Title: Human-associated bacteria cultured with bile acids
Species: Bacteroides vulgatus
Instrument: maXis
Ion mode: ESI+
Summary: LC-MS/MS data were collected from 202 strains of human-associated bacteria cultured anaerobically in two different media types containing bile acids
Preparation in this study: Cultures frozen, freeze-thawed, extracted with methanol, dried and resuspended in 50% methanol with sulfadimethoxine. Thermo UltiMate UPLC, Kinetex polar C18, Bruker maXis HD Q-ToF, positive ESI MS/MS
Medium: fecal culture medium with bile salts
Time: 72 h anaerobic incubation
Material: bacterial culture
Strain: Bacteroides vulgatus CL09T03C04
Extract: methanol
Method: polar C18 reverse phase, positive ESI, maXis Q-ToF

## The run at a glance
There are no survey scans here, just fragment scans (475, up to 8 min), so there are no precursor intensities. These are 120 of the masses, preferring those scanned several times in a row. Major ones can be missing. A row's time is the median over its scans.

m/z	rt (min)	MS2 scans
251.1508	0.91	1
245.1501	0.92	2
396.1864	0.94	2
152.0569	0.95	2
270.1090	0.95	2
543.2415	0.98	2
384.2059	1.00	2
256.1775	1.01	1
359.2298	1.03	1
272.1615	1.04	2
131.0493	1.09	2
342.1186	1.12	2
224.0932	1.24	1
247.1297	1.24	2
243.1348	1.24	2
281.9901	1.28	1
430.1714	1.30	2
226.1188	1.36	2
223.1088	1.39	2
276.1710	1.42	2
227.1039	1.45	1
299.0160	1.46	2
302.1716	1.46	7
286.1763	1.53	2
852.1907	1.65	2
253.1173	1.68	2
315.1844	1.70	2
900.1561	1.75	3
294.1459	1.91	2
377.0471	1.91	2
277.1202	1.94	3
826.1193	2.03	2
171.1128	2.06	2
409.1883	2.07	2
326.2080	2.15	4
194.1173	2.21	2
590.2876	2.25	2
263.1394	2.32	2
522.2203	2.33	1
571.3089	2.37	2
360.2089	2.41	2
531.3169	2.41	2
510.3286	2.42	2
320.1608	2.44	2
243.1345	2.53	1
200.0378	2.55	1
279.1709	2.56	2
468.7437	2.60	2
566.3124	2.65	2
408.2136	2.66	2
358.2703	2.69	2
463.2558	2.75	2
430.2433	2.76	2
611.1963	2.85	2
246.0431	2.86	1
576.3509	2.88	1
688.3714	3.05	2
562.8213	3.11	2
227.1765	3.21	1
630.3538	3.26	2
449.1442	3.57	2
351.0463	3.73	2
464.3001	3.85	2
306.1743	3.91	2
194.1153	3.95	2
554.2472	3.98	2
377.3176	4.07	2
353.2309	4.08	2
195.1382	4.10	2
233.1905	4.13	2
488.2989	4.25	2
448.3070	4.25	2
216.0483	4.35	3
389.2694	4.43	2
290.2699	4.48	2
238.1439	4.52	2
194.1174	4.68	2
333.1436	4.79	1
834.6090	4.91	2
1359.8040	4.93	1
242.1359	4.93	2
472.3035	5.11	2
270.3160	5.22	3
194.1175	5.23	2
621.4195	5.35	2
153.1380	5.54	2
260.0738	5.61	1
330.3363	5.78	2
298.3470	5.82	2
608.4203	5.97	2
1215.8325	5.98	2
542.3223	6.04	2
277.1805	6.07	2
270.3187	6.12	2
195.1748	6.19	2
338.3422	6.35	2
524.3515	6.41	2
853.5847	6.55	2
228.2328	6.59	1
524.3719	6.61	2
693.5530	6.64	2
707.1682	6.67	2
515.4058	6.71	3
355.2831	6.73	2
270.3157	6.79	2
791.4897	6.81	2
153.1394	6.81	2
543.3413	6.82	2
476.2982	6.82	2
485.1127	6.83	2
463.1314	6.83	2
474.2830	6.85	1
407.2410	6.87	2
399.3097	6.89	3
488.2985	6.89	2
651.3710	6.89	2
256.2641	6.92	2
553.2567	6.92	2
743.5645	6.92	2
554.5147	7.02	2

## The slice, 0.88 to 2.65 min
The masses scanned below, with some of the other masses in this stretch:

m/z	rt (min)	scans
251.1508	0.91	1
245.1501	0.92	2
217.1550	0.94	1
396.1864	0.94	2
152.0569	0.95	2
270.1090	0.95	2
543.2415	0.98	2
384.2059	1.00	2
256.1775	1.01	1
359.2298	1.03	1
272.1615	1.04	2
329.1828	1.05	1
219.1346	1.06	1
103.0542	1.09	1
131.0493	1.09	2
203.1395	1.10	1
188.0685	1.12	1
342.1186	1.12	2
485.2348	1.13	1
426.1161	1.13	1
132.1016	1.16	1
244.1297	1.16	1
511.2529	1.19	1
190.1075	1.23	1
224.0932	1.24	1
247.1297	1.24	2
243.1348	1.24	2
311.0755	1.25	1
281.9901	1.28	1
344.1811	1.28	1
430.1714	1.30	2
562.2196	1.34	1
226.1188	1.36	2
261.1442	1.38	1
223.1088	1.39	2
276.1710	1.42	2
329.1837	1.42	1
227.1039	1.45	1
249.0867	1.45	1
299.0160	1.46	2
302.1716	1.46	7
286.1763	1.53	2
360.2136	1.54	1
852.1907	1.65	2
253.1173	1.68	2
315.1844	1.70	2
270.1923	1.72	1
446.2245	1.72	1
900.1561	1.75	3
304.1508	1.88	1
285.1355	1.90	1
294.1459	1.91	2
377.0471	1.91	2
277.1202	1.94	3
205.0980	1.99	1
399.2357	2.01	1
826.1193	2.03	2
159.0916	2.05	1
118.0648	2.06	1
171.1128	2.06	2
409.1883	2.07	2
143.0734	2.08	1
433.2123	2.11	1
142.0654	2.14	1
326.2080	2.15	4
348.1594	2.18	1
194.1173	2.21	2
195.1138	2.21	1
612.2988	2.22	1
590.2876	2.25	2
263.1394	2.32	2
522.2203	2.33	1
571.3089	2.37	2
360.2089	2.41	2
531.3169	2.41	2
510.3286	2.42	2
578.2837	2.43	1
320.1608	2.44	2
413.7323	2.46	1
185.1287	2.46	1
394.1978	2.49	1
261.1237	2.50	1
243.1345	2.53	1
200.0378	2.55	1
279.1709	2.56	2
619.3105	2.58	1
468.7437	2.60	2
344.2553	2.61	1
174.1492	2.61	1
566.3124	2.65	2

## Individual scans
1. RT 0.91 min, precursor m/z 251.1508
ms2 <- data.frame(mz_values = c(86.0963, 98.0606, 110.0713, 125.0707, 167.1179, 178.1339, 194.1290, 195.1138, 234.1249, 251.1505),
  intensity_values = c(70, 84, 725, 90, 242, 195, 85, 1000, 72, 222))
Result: C12H19N4O2+; most likely C12H18N4O2 as [M+H]+. No structure assigned. Likely class: Carboxylic acids and derivatives.
Possible structures for C12H18N4O2 [M+H]+ (probability): 37% Cyclo(histidyl-leucyl), CC(C)CC1NC(=O)C(Cc2cnc[nH]2)NC1=O; 63% not listed

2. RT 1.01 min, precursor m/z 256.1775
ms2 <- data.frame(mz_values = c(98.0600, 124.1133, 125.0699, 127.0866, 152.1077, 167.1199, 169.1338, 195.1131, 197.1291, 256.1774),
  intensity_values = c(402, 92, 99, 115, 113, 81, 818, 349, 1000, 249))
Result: Assigned ions: 197.1291 C10H17N2O2+, 195.1131 C10H15N2O2+, 169.1338 C9H17N2O+, 152.1077 C9H14NO+, 127.0866 C6H11N2O+, 98.0600 C5H8NO+. C11H22N5O2+; most likely C11H21N5O2 as [M+H]+. No structure assigned. Likely class: Carboxylic acids and derivatives.
Possible structures for C11H21N5O2 [M+H]+ (probability): 17% CC(C)C1NC(=O)C(CCCNC(=N)N)NC1=O (in silico); 83% not listed

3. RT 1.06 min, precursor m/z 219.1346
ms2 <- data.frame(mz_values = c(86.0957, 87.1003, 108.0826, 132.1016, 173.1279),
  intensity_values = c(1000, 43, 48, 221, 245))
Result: Assigned ions: 173.1279 C8H17N2O2+, 86.0957 C5H12N+. C9H19N2O4+; most likely C9H18N2O4 as [M+H]+. No structure assigned. Likely class: Carboxylic acids and derivatives.

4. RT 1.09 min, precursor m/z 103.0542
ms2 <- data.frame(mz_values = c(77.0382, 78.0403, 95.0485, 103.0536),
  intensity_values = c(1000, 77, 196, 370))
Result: Composition C8H7+; not identified further.

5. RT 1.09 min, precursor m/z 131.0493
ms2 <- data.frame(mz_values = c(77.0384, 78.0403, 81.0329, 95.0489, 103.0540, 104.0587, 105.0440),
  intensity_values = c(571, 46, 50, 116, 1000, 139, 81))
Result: Assigned ions: 103.0540 C8H7+, 77.0384 C6H5+. Composition C9H7O+; not identified further.

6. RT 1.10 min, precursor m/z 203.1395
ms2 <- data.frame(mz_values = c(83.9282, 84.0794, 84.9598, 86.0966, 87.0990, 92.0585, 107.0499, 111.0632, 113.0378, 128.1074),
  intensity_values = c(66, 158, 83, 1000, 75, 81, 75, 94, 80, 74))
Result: Peaks explained: 107.0499 C7H7O+, 86.0966 C5H12N+. Composition C9H19N2O3+; not identified further.
Possible structures for C9H18N2O3 [M+H]+ (probability): 6% Leu-ala, CC(C)CC(N)C(=O)NC(C)C(=O)O; 6% Ala-Ile, CCC(C)C(NC(=O)C(C)N)C(=O)O; 88% not listed

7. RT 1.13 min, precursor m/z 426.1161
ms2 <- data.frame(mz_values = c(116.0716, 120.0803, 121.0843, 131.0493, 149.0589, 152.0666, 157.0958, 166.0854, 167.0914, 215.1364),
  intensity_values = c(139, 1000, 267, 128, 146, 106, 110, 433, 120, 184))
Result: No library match. Formula: undetermined. Low-mass fragments fit 120.0803 C8H10N+, 116.0716 C5H10NO2+. Commonly read as 120.0803 (phenylalanine immonium), though other structures fit.

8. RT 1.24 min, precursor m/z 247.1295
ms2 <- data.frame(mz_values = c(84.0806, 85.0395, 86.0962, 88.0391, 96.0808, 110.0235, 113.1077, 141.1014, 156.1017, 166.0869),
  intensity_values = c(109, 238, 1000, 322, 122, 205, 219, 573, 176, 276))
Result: Peaks explained: 141.1014 C7H13N2O+, 88.0391 C3H6NO2+, 86.0962 C5H12N+. Formula C10H18N2O5, ion [M+H]+. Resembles aspartylleucine (C(C)(C)CC(NC(=O)C(N)CC(=O)O)C(=O)O) but not peak for peak; possibly an isomer. Belongs to Organic acids and derivatives > Carboxylic acids and derivatives.

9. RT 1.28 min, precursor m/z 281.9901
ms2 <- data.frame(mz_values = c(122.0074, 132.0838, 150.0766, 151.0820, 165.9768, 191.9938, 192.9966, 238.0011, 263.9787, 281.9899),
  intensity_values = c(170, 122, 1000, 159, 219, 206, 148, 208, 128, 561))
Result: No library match. Formula: undetermined. Precursor loses H2O to 263.9787, CO2 to 238.0011.

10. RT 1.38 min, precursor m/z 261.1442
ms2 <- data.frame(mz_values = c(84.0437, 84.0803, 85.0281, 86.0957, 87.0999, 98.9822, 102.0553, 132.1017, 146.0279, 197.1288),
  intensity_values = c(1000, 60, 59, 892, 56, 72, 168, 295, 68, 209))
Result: Fragments: 197.1288 C10H17N2O2+, 132.1017 C6H14NO2+, 86.0957 C5H12N+, 84.0437 C4H6NO+. C11H21N2O5+; most likely C11H20N2O5 as [M+H]+. No structure assigned. Likely class: Carboxylic acids and derivatives.
Possible structures for C11H20N2O5 [M+H]+ (probability): 50% Glu-Leu, CC(C)CC(NC(=O)C(N)CCC(=O)O)C(=O)O; 4% glutamylisoleucine, CCC(C)C(NC(=O)C(N)CCC(=O)O)C(=O)O; 46% not listed

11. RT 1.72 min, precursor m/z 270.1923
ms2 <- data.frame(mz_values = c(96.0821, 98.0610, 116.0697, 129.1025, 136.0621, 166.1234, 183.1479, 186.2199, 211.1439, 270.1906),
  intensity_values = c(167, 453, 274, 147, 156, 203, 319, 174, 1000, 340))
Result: Assigned product ions: 211.1439 C11H19N2O2+, 116.0697 C5H10NO2+, 98.0610 C5H8NO+. C12H24N5O2+; most likely C12H23N5O2 as [M+H]+. No structure assigned. Likely class: Carboxylic acids and derivatives.
Possible structures for C12H23N5O2 [M+H]+ (probability): 49% cyclo(L-Leu-Arg), CC(C)CC1NC(=O)C(CCCNC(=N)N)NC1=O; 8% CCC(C)C1NC(=O)C(CCCNC(=N)N)NC1=O (in silico); 43% not listed

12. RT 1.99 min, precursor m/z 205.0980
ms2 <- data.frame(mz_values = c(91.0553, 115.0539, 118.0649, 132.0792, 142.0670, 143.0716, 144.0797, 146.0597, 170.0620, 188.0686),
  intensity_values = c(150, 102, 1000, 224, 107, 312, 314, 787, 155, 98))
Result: Assigned ions: 146.0597 C9H8NO+, 118.0649 C8H8N+, 115.0539 C9H7+. Putatively Tryptophan (C11H12N2O2, [M+H]+): NC(Cc1c[nH]c2ccccc12)C(=O)O

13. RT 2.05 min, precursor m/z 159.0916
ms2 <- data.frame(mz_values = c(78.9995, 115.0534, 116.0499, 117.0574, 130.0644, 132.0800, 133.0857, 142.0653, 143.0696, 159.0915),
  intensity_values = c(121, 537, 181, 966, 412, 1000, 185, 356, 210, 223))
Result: Assigned product ions: 132.0800 C9H10N+, 130.0644 C9H8N+, 115.0534 C9H7+. C10H11N2+; most likely C10H10N2 as [M+H]+. No structure assigned.
Possible structures for C10H10N2 [M+H]+ (probability): 39% 1,2,3,4-tetrahydropyrrolo[2,3-b]indole, c1ccc2c3c([nH]c2c1)NCC3; 10% 3-(aziridin-2-yl)-1H-indole, c1ccc2c(C3CN3)c[nH]c2c1; 6% 2-(1H-indol-3-yl)ethanimine, N=CCc1c[nH]c2ccccc12; 45% not listed

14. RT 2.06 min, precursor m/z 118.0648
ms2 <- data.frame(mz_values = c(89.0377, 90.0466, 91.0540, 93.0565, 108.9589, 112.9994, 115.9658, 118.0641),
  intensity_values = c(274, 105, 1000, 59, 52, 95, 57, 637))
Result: Fragment formulas: 91.0540 C7H7+, 89.0377 C7H5+. Composition C8H8N+; not identified further.

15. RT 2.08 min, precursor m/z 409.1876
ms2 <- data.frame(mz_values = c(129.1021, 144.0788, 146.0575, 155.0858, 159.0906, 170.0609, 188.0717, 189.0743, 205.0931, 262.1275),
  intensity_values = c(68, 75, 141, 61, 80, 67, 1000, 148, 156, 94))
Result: Assigned product ions: 205.0931 C6H13N4O4+, 188.0717 C11H10NO2+, 129.1021 C6H13N2O+. C22H25N4O4+; most likely C22H24N4O4 as [M+H]+. No structure assigned.

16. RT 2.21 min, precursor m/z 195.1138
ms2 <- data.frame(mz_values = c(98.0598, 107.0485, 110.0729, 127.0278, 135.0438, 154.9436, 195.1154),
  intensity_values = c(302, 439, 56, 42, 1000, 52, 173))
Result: Assigned product ions: 135.0438 C8H7O2+, 107.0485 C7H7O+. Composition C10H15N2O2+; not identified further.
Possible structures for C10H14N2O2 [M+H]+ (probability): 47% O=C1C2CCCN2C(=O)C2CCCN12; 5% C=CCC1NC(=O)C2CCCN2C1=O; 4% 3,6-bis(prop-2-enyl)piperazine-2,5-dione, C=CCC1NC(=O)C(CC=C)NC1=O; 44% not listed

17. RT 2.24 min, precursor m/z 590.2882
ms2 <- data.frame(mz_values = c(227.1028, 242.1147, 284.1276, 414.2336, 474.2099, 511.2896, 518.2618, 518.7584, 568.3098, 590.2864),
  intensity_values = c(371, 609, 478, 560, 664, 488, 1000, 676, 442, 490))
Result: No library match. Formula: undetermined.

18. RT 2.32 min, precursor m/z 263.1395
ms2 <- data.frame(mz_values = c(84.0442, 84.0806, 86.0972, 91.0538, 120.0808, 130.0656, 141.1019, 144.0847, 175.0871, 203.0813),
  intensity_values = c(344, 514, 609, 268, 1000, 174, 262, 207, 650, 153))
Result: Assigned product ions: 175.0871 C10H11N2O+, 120.0808 C8H10N+, 91.0538 C7H7+, 86.0972 C5H12N+, 84.0806 C5H10N+, 84.0442 C4H6NO+. Ion formula probably C14H19N2O3+.

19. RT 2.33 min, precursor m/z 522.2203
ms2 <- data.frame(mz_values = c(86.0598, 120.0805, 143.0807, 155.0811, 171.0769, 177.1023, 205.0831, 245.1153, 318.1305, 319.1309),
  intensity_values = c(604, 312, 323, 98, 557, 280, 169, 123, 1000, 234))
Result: Peaks explained: 318.1305 C12H20N3O7+, 177.1023 C10H13N2O+, 171.0769 C7H11N2O3+, 143.0807 C6H11N2O2+, 120.0805 C8H10N+, 86.0598 C4H8NO+. C23H32N5O9+; most likely C23H31N5O9 as [M+H]+. No structure assigned.
Possible structures for C23H31N5O9 [M+H]+ (probability): 15% NCC(=O)NC(Cc1ccccc1)C(=O)N1CC(O)CC1C(=O)NCC(=O)NC(CCC(=O)O)C(=O)O (in silico); 85% not listed

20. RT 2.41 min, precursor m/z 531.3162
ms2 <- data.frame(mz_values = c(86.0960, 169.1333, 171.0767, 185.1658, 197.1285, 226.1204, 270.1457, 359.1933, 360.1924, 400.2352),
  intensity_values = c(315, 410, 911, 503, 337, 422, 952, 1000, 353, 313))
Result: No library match. Formula: undetermined. Low-mass fragments fit 86.0960 C5H12N+. Commonly read as 86.0960 (leucine or isoleucine immonium), though other structures fit.

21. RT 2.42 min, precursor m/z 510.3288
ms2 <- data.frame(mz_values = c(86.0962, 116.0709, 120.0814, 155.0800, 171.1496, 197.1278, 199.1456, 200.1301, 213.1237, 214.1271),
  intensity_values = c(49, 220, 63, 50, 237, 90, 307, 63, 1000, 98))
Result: Likely CC(C)C(N)C(=O)NC(C(=O)NC(C(=O)N1CCCC1C(=O)N1CCCC1C(=O)O)C(C)C)C(C)C or a close isomer (C25H43N5O6, [M+H]+).

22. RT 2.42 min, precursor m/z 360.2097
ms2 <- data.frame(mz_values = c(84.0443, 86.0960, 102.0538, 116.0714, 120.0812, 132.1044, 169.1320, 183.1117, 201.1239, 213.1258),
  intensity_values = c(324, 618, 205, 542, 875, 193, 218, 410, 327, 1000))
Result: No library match. Formula: undetermined. Low-mass fragments fit 120.0812 C8H10N+, 116.0714 C5H10NO2+, 86.0960 C5H12N+, 84.0443 C4H6NO+. Commonly read as 120.0812 (phenylalanine immonium), 86.0960 (leucine or isoleucine immonium), 84.0443 (glutamate or glutamine fragment), though other structures fit.

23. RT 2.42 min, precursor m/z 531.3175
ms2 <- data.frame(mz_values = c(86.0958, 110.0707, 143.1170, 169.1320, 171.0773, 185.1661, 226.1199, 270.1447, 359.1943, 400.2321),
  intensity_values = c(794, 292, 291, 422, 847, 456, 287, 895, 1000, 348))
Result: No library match. Formula: undetermined. Low-mass fragments fit 110.0707 C5H8N3+, 86.0958 C5H12N+. Commonly read as 110.0707 (histidine immonium), 86.0958 (leucine or isoleucine immonium), though other structures fit.

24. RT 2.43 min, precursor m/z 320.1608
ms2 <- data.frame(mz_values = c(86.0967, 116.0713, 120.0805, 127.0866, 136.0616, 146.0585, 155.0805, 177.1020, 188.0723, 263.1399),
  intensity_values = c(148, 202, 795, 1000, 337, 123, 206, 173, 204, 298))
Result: Peaks explained: 263.1399 C14H19N2O3+, 127.0866 C6H11N2O+, 120.0805 C8H10N+, 116.0713 C5H10NO2+. C16H22N3O4+; most likely C16H21N3O4 as [M+H]+. No structure assigned.
Possible structures for C16H21N3O4 [M+H]+ (probability): 11% Gly-Phe-Pro, NCC(=O)NC(Cc1ccccc1)C(=O)N1CCCC1C(=O)O; 5% Gly-Pro-Phe, NCC(=O)N1CCCC1C(=O)NC(Cc1ccccc1)C(=O)O; 84% not listed

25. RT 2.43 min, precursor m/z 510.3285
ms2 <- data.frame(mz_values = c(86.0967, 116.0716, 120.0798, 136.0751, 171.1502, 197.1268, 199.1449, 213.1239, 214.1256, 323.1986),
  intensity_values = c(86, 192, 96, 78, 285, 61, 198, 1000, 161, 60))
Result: Assigned product ions: 323.1986 C22H27O2+, 213.1239 C10H17N2O3+, 199.1449 C10H19N2O2+, 136.0751 C8H10NO+, 120.0798 C8H10N+, 86.0967 C5H12N+. Likely CC(C)C(N)C(=O)NC(C(=O)NC(C(=O)N1CCCC1C(=O)N1CCCC1C(=O)O)C(C)C)C(C)C or a close isomer (C25H43N5O6, [M+H]+). Likely class: Polypeptides.

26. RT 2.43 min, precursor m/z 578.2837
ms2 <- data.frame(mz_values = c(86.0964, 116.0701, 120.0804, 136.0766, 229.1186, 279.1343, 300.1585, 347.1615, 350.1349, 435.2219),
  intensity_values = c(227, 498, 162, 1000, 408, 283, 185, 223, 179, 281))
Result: Assigned ions: 279.1343 C14H19N2O4+, 229.1186 C10H17N2O4+, 136.0766 C8H10NO+, 116.0701 C5H10NO2+. Tentatively CC(C)CC(NC(=O)C(CC(=O)O)NC(=O)C(N)Cc1ccc(O)cc1)C(=O)NC(C)C(=O)N1CCCC1C(=O)O or a related isomer (C27H39N5O9, [M+H]+). Likely class: Polypeptides.

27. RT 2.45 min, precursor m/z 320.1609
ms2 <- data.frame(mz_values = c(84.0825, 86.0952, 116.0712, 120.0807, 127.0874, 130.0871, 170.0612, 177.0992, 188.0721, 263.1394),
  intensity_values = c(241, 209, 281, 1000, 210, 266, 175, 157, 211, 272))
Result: Fragments: 263.1394 C14H19N2O3+, 130.0871 C6H12NO2+, 120.0807 C8H10N+, 116.0712 C5H10NO2+. Ion formula probably C16H22N3O4+.
Possible structures for C16H21N3O4 [M+H]+ (probability): 14% Phe-Gly-Pro, NC(Cc1ccccc1)C(=O)NCC(=O)N1CCCC1C(=O)O; 9% Gly-Phe-Pro, NCC(=O)NC(Cc1ccccc1)C(=O)N1CCCC1C(=O)O; 77% not listed

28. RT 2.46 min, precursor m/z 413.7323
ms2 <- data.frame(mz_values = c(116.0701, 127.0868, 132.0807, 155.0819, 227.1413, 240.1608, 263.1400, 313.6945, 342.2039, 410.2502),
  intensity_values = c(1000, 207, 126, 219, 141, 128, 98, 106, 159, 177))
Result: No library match. Formula: undetermined. Low-mass fragments fit 132.0807 C9H10N+, 127.0868 C6H11N2O+, 116.0701 C5H10NO2+.

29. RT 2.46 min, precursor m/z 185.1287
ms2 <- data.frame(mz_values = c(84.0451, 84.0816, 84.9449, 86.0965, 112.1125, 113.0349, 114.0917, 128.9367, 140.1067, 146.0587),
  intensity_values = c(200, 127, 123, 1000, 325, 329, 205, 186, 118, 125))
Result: Assigned product ions: 113.0349 C4H5N2O2+, 112.1125 C7H14N+, 86.0965 C5H12N+. Composition C9H17N2O2+; not identified further.

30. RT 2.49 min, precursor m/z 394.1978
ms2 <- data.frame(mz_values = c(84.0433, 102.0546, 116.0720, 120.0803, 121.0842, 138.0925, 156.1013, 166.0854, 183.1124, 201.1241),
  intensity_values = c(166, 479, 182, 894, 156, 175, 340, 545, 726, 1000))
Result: Marker ions: 120.0803 phenylalanine immonium. [M+H]+ of C19H27N3O6. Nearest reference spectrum Glu-Val-Phe, CC(C)C(NC(=O)C(N)CCC(=O)O)C(=O)NC(Cc1ccccc1)C(=O)O; the fit is partial, so an isomer is as likely. Compound class: Organic Polymers > Polypeptides.

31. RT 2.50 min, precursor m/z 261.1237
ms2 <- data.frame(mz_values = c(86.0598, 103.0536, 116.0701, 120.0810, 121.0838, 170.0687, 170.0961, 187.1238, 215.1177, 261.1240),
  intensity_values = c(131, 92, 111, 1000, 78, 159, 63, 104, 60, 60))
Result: Assigned ions: 120.0810 C8H10N+, 116.0701 C5H10NO2+, 86.0598 C4H8NO+. Tentatively cyclo(Phe-4-Hyp), O=C1C(Cc2ccccc2)N=C(O)C2CC(O)CN12 (C14H16N2O3, [M+H]+). Likely class: Carboxylic acids and derivatives.
Possible structures for C14H16N2O3 [M+H]+ (probability): 68% cyclo(Phe-4-Hyp), O=C1C(Cc2ccccc2)N=C(O)C2CC(O)CN12; 10% cyclo(-L-Phe-D-6-Hyp), O=C1C(Cc2ccccc2)N=C(O)C2(O)CCCN12; 22% not listed

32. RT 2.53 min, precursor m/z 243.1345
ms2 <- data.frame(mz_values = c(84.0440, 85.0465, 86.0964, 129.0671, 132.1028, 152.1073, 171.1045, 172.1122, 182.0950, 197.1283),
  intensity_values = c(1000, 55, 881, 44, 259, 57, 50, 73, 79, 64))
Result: Composition C11H19N2O4+; not identified further.

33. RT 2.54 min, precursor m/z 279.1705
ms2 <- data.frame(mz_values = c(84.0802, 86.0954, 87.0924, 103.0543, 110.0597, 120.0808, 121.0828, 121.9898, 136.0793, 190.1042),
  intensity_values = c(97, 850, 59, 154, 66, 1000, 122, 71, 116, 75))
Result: Peaks explained: 120.0808 C8H10N+, 103.0543 C8H7+. C15H23N2O3+; most likely C15H22N2O3 as [M+H]+. No structure assigned. Likely class: Carboxylic acids and derivatives.

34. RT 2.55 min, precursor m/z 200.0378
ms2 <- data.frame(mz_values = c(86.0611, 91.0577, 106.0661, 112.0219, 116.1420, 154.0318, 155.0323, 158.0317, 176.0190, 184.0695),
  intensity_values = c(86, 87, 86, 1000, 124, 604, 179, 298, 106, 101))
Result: Assigned ions: 154.0318 C7H8NOS+, 112.0219 C5H6NS+. C8H10NO3S+; most likely C8H9NO3S as [M+H]+. No structure assigned.

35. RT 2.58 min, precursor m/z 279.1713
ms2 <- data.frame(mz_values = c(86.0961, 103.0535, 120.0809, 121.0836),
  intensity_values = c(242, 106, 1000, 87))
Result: Assigned product ions: 120.0809 C8H10N+, 86.0961 C5H12N+. Tentatively H-Phe-Leu-OH, CC(C)CC(NC(=O)C(N)Cc1ccccc1)C(=O)O or a related isomer (C15H22N2O3, [M+H]+).

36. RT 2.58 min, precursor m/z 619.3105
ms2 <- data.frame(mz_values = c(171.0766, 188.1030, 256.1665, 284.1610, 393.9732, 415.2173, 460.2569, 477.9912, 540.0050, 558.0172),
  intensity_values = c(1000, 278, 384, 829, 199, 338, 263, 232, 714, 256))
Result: Fragments: 415.2173 C18H31N4O7+, 284.1610 C13H22N3O4+, 256.1665 C12H22N3O3+, 171.0766 C7H11N2O3+. C29H43N6O9+; most likely C29H42N6O9 as [M+H]+. No structure assigned.

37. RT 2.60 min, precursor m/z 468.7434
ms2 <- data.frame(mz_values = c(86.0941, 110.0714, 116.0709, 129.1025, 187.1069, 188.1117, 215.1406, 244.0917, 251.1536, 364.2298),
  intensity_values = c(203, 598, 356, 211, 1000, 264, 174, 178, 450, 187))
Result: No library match. Formula: undetermined. Low-mass fragments fit 129.1025 C6H13N2O+, 116.0709 C5H10NO2+.

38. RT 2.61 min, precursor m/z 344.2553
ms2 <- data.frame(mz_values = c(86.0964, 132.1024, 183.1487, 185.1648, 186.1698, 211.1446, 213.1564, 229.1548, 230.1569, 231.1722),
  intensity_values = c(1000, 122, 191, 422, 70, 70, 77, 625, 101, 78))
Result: Fragments: 229.1548 C11H21N2O3+, 211.1446 C11H19N2O2+, 185.1648 C10H21N2O+, 183.1487 C10H19N2O+, 132.1024 C6H14NO2+, 86.0964 C5H12N+. Tentatively Leu-Val-Ile, CCC(C)C(NC(=O)C(NC(=O)C(N)CC(C)C)C(C)C)C(=O)O or a related isomer (C17H33N3O4, [M+H]+).

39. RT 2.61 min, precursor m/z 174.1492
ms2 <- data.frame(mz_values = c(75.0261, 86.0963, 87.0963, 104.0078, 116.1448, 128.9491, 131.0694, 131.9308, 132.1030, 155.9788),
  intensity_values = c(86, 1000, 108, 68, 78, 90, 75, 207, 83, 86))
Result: C9H20NO2+; most likely C9H19NO2 as [M+H]+. No structure assigned.

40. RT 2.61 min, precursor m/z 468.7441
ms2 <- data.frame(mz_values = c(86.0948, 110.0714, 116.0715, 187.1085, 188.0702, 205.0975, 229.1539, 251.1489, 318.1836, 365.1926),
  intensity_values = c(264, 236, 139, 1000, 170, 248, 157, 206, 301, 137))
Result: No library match. Formula: undetermined. Low-mass fragments fit 116.0715 C5H10NO2+.

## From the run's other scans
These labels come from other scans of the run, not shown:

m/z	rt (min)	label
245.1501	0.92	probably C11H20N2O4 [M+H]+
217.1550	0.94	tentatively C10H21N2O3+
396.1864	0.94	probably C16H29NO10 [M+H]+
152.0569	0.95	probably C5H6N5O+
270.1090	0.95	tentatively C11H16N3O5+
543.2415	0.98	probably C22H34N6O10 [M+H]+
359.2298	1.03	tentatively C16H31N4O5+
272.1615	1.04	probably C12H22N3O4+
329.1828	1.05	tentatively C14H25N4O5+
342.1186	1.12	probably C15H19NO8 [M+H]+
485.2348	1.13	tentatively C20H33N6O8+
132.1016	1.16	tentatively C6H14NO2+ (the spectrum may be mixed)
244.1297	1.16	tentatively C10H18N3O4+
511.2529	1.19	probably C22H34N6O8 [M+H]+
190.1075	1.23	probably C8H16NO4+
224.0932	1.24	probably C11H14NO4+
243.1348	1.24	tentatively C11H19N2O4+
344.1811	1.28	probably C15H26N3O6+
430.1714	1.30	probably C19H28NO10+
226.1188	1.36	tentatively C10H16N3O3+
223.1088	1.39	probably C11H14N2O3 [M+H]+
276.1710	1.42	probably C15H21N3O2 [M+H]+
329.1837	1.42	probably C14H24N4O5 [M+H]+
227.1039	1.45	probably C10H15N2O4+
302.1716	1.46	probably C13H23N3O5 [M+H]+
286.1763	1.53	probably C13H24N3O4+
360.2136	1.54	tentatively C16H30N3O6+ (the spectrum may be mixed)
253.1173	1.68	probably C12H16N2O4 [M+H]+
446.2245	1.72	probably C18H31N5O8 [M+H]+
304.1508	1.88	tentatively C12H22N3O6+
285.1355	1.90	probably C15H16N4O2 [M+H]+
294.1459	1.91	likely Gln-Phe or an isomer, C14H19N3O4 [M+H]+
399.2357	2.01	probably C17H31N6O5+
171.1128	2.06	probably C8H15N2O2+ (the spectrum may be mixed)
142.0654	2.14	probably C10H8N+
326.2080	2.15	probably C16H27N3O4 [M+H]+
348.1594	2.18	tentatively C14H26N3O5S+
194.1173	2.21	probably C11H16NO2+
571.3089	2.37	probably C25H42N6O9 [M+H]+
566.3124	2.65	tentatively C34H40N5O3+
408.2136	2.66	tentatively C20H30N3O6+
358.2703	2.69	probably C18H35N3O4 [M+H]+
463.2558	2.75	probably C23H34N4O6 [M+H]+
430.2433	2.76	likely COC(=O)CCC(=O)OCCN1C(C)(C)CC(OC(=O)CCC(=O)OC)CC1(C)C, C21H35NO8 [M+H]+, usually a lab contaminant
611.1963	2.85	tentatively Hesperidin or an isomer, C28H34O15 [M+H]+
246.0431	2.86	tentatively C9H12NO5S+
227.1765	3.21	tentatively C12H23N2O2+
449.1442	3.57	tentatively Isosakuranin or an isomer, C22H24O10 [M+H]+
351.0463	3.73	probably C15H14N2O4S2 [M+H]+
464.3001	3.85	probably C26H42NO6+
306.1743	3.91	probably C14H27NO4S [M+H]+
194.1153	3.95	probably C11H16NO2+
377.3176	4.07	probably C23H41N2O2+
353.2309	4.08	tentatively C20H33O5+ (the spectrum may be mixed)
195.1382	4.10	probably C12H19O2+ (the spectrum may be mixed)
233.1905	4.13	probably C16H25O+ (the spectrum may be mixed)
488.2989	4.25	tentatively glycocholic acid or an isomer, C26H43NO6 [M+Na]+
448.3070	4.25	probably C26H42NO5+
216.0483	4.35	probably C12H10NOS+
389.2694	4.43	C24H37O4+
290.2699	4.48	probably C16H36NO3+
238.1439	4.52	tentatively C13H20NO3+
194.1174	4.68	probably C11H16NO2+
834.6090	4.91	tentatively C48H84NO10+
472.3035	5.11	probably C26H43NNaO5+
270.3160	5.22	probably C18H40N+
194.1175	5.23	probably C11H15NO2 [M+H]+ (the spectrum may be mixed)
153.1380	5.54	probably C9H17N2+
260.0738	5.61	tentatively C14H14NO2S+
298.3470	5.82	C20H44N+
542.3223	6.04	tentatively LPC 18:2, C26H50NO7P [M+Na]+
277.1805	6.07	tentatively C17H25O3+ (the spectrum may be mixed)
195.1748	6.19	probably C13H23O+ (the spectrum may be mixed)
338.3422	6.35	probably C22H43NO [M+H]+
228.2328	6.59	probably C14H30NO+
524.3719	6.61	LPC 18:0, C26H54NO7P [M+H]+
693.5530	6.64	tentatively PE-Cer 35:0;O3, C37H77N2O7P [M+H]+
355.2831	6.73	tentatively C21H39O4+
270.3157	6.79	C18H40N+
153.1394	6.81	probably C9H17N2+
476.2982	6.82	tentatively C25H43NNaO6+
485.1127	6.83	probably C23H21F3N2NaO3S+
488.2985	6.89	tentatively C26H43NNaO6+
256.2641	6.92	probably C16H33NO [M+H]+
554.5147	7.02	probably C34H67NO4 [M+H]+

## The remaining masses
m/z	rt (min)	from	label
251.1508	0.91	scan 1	probably C12H18N4O2 [M+H]+
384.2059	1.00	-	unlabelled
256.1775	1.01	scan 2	probably C11H21N5O2 [M+H]+
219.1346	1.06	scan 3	probably C9H18N2O4 [M+H]+
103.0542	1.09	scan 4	C8H7+
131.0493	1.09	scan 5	C9H7O+
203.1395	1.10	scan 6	C9H19N2O3+
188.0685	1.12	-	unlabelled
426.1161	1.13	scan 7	unlabelled
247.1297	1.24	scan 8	tentatively aspartylleucine or an isomer, C10H18N2O5 [M+H]+
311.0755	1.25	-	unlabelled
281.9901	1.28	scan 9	unlabelled
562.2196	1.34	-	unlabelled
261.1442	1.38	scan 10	probably C11H20N2O5 [M+H]+
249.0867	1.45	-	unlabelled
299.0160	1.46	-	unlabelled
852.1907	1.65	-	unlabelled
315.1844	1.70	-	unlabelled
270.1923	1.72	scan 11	probably C12H23N5O2 [M+H]+
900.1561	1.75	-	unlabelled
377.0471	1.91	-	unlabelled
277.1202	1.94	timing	probably [M+H-NH3]+ of the molecule that gives 294.1459 (likely Gln-Phe or an isomer)
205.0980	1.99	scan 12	putatively Tryptophan, C11H12N2O2 [M+H]+
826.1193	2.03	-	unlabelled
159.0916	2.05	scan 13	probably C10H10N2 [M+H]+
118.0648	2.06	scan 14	C8H8N+
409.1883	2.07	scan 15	probably C22H24N4O4 [M+H]+
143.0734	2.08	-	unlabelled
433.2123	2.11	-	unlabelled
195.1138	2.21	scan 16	C10H15N2O2+
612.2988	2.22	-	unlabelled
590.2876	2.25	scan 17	unlabelled
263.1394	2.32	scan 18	tentatively C14H19N2O3+
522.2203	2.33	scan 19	probably C23H31N5O9 [M+H]+
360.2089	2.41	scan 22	unlabelled
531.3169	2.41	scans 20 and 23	unlabelled
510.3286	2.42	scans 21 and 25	likely CC(C)C(N)C(=O)NC(C(=O)NC(C(=O)N1CCCC1C(=O)N1CCCC1C(=O)O)C(C)C)C(C)C or an isomer, C25H43N5O6 [M+H]+
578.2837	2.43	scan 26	tentatively CC(C)CC(NC(=O)C(CC(=O)O)NC(=O)C(N)Cc1ccc(O)cc1)C(=O)NC(C)C(=O)N1CCCC1C(=O)O or an isomer, C27H39N5O9 [M+H]+
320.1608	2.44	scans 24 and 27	probably C16H21N3O4 [M+H]+
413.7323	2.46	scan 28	unlabelled
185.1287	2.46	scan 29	C9H17N2O2+
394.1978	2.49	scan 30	tentatively Glu-Val-Phe or an isomer, C19H27N3O6 [M+H]+
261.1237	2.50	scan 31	tentatively cyclo(Phe-4-Hyp), C14H16N2O3 [M+H]+
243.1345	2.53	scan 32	C11H19N2O4+
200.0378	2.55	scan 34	probably C8H9NO3S [M+H]+
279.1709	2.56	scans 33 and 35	tentatively H-Phe-Leu-OH or an isomer, C15H22N2O3 [M+H]+
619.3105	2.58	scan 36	probably C29H42N6O9 [M+H]+
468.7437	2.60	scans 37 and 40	unlabelled
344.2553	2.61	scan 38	tentatively Leu-Val-Ile or an isomer, C17H33N3O4 [M+H]+
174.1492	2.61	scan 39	probably C9H19NO2 [M+H]+
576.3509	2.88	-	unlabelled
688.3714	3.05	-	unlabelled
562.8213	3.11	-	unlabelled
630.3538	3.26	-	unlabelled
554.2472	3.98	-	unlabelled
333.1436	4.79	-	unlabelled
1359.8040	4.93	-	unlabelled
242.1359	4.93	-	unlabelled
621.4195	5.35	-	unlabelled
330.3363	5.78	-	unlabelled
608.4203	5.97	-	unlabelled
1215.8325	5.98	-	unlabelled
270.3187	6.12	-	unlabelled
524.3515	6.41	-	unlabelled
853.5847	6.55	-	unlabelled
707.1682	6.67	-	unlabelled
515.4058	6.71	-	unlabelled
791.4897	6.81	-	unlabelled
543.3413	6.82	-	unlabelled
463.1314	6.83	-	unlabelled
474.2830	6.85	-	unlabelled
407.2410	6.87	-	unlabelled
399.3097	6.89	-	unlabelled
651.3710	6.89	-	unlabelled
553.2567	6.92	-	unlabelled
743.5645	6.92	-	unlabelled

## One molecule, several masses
- At 1.91 min, 2 masses probably come from one molecule, likely Gln-Phe or an isomer (C14H19N3O4): 294.1459 [M+H]+ and 277.1202 [M+H-NH3]+.